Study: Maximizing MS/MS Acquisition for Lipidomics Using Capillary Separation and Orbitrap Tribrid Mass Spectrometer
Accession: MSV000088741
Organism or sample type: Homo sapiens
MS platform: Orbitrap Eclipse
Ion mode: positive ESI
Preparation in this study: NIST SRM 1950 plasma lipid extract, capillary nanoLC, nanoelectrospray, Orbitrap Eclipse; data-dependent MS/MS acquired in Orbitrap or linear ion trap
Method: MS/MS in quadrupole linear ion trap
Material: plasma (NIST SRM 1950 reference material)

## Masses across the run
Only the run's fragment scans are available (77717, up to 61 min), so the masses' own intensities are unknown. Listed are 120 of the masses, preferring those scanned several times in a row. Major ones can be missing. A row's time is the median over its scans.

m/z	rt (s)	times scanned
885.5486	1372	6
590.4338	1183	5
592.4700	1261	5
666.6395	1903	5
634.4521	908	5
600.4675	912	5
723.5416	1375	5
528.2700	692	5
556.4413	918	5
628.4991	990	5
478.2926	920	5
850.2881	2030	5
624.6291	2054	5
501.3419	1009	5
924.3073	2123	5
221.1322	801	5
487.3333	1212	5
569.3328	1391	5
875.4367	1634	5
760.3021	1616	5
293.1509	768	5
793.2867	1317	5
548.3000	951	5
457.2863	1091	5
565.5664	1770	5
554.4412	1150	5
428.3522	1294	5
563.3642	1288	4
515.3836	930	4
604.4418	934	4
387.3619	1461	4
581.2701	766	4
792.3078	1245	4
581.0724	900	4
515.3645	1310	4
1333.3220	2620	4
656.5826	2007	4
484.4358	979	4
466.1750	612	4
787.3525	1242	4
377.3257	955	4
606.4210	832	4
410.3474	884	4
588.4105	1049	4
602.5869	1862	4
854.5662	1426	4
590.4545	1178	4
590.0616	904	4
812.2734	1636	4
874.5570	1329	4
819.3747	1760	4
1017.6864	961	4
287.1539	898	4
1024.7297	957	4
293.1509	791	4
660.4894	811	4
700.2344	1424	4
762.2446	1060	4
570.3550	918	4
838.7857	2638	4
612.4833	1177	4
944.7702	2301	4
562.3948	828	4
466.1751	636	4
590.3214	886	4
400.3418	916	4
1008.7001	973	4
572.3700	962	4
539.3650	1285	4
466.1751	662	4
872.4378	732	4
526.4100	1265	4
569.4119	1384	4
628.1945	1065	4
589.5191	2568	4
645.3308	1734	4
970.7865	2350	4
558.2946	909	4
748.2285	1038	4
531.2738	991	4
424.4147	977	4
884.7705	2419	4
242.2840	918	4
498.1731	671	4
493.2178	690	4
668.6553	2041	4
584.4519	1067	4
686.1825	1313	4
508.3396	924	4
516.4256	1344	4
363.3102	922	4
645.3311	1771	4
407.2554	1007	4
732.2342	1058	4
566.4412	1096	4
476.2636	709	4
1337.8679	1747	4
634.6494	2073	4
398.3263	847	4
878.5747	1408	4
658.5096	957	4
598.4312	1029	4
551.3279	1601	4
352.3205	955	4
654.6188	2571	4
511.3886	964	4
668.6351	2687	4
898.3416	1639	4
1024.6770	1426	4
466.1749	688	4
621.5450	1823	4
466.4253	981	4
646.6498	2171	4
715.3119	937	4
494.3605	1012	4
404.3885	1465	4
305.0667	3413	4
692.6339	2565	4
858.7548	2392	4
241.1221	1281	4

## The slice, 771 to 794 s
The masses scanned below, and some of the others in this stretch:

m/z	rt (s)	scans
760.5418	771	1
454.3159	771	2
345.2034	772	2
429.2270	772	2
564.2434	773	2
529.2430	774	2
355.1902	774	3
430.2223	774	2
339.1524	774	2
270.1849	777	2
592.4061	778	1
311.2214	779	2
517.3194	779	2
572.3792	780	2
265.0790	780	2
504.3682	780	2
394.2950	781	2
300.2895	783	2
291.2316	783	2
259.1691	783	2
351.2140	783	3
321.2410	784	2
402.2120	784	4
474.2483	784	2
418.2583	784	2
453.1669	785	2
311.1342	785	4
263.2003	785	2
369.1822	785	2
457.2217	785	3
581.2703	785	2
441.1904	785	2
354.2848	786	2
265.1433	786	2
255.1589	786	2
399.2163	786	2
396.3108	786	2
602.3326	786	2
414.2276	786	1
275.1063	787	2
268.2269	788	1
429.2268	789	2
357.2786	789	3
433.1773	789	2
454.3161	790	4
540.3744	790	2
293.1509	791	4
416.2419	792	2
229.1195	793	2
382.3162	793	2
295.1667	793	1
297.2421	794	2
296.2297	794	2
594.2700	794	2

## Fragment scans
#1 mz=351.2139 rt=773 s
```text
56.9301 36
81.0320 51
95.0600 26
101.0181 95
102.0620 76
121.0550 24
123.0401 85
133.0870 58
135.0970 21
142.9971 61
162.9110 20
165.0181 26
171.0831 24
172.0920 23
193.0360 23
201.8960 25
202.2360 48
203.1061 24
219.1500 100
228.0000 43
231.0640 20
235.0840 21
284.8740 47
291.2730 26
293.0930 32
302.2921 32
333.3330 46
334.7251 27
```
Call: Not annotated.

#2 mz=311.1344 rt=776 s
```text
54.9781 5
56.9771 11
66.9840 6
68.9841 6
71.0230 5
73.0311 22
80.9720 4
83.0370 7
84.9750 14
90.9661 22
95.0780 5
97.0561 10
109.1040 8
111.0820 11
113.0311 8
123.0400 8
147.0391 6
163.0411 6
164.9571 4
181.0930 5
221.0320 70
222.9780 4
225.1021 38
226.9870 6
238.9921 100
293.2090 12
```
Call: Likely siloxane background ion. A better scan would help confirm this. Confidence 0.93.

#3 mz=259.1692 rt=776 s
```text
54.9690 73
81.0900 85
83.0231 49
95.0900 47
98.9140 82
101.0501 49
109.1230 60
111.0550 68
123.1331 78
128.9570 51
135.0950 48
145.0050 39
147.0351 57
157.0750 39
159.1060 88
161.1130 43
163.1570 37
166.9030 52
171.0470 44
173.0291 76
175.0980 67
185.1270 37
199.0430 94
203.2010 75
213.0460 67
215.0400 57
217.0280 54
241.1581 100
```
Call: Ion formula probably C17H23O2+. Some main peaks are unassigned, so the spectrum may be mixed.

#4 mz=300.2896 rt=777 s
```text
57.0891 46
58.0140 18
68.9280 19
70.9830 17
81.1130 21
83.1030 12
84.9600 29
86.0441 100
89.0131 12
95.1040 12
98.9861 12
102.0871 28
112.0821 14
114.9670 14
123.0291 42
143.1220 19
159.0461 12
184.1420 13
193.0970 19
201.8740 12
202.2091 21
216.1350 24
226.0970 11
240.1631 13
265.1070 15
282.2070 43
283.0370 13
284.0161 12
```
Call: Ion formula probably C18H38NO2+. Some main peaks are unassigned, so the spectrum may be mixed.

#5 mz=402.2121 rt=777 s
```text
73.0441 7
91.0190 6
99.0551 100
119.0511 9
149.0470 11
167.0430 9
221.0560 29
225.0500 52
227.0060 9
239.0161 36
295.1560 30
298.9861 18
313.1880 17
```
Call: Ion formula probably C19H32NO8+. A better scan would help confirm this. Some main peaks are unassigned, so the spectrum may be mixed.

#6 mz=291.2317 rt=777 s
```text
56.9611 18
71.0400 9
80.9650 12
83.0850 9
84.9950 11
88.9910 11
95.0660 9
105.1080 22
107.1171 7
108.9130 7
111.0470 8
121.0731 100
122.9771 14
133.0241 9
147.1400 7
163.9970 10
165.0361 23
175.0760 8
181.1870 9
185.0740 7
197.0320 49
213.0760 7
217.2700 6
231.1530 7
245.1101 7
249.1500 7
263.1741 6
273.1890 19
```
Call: Ion formula probably C19H31O2+. Some main peaks are unassigned, so the spectrum may be mixed.

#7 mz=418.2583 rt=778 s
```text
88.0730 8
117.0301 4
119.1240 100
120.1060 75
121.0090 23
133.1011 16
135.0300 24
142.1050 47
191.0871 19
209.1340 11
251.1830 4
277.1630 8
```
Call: No confident match or formula.

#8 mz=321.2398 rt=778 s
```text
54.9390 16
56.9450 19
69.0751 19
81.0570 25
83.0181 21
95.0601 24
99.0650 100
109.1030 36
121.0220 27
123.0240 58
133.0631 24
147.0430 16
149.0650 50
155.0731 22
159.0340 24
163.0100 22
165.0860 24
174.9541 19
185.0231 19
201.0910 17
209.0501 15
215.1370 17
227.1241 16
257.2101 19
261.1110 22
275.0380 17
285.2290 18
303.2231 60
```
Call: Not annotated.

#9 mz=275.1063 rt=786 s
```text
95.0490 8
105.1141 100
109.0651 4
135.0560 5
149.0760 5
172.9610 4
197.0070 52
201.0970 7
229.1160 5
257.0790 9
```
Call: The ion is C19H15O2+. A better scan would help confirm this. Some main peaks are unassigned, so the spectrum may be mixed.

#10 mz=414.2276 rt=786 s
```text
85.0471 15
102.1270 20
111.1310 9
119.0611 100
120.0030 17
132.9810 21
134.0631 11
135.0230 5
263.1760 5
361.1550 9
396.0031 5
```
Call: The ion is C24H32NO5+. A better scan would help confirm this. Some main peaks are unassigned, so the spectrum may be mixed.

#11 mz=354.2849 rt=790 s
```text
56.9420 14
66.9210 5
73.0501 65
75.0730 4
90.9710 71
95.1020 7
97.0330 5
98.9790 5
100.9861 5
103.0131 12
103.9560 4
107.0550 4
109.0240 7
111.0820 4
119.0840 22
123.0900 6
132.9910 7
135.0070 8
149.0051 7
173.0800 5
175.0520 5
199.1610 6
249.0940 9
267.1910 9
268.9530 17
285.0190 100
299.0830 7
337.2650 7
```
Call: The ion is C17H40NO6+. A better scan would help confirm this. Some main peaks are unassigned, so the spectrum may be mixed.

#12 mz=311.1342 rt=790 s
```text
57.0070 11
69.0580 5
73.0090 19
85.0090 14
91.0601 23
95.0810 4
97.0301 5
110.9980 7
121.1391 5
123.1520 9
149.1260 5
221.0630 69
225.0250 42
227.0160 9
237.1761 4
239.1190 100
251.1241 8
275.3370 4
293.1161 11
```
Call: Likely siloxane background ion. A better scan would help confirm this. Confidence 0.93.

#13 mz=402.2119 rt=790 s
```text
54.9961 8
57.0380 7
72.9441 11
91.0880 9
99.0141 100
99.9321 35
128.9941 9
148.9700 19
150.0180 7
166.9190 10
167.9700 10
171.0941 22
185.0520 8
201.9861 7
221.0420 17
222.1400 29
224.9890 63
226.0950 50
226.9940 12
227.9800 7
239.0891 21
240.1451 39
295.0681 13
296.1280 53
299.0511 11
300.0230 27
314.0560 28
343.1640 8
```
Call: Ion formula probably C19H32NO8+. A better scan would help confirm this. Some main peaks are unassigned, so the spectrum may be mixed.

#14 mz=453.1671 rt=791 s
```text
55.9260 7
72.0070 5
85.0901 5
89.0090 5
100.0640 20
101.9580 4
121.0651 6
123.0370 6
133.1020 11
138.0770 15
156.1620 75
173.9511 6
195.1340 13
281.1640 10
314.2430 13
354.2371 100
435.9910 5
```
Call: Unassigned.

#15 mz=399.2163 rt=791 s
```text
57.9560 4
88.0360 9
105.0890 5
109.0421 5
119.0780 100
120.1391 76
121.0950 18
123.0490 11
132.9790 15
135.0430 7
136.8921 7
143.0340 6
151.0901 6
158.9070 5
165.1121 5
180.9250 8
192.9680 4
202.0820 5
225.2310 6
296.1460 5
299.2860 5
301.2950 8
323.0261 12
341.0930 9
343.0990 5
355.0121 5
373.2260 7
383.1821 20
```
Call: Ion formula probably C24H31O5+. Some main peaks are unassigned, so the spectrum may be mixed.

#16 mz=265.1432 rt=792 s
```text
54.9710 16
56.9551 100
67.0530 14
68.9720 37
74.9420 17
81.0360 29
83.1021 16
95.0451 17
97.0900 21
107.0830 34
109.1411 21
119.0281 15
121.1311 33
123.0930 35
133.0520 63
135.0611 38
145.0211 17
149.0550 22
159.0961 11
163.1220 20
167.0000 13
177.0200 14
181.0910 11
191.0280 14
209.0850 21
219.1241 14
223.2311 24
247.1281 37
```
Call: Ion formula probably C15H21O4+. Some main peaks are unassigned, so the spectrum may be mixed.

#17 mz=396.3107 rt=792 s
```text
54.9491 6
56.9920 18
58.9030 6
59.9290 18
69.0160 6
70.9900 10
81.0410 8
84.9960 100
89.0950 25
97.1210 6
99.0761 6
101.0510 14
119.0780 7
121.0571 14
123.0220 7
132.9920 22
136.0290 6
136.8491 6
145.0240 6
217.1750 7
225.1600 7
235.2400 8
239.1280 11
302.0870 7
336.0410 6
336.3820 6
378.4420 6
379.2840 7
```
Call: Ion formula probably C23H42NO4+. Some main peaks are unassigned, so the spectrum may be mixed.

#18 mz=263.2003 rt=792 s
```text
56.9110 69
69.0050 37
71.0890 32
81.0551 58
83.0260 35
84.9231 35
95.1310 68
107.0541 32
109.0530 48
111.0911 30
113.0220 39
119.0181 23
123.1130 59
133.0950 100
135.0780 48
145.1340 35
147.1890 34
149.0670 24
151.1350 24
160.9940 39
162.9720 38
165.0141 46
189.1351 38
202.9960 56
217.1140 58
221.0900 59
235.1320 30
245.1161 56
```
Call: Unassigned.

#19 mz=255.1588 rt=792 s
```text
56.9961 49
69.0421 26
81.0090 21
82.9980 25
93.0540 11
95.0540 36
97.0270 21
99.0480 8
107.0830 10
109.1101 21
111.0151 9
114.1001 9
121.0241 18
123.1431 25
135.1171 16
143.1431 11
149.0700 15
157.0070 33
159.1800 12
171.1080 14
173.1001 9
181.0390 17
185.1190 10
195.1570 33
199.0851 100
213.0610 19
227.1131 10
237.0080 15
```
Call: Unknown.

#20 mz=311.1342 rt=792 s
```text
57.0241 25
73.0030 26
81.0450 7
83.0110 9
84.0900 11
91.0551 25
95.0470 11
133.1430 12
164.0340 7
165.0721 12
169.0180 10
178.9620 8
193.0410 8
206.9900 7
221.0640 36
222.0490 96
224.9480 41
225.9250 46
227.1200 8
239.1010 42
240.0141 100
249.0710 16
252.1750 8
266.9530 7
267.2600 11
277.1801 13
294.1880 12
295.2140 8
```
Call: Likely siloxane background ion. A better scan would help confirm this. Confidence 0.93.

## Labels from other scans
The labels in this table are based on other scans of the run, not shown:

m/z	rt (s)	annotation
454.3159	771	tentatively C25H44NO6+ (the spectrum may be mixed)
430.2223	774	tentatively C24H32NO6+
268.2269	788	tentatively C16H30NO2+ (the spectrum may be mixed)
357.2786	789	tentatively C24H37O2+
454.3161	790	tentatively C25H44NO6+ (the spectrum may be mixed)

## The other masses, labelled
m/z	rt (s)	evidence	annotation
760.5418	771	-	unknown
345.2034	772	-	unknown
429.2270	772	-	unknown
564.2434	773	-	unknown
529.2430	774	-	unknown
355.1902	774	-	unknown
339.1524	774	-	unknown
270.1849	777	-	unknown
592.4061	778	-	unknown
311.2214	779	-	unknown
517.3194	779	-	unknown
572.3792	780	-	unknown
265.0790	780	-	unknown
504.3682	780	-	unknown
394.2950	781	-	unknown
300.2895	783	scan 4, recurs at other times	tentatively C18H38NO2+ (the spectrum may be mixed) (perhaps background, or a peak's tail)
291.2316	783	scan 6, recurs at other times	tentatively C19H31O2+ (the spectrum may be mixed) (perhaps background, or a peak's tail)
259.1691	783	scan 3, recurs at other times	tentatively C17H23O2+ (the spectrum may be mixed) (perhaps background, or a peak's tail)
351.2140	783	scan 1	unknown
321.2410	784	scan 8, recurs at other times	unknown (perhaps background, or a peak's tail)
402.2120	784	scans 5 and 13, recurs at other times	tentatively C19H32NO8+ (the spectrum may be mixed) (perhaps background, or a peak's tail)
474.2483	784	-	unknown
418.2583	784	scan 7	unknown
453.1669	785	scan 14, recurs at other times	unknown (perhaps background, or a peak's tail)
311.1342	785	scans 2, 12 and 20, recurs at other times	probably a siloxane background ion (perhaps background, or a peak's tail)
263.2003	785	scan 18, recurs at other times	unknown (perhaps background, or a peak's tail)
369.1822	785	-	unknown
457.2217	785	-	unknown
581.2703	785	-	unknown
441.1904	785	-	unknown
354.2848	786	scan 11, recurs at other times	probably C17H40NO6+ (the spectrum may be mixed) (perhaps background, or a peak's tail)
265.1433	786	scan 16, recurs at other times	tentatively C15H21O4+ (the spectrum may be mixed) (perhaps background, or a peak's tail)
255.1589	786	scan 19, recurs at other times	unknown (perhaps background, or a peak's tail)
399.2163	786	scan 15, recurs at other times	tentatively C24H31O5+ (the spectrum may be mixed) (perhaps background, or a peak's tail)
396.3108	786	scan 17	tentatively C23H42NO4+ (the spectrum may be mixed)
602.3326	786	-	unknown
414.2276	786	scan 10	probably C24H32NO5+ (the spectrum may be mixed)
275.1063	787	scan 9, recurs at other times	probably C19H15O2+ (the spectrum may be mixed) (perhaps background, or a peak's tail)
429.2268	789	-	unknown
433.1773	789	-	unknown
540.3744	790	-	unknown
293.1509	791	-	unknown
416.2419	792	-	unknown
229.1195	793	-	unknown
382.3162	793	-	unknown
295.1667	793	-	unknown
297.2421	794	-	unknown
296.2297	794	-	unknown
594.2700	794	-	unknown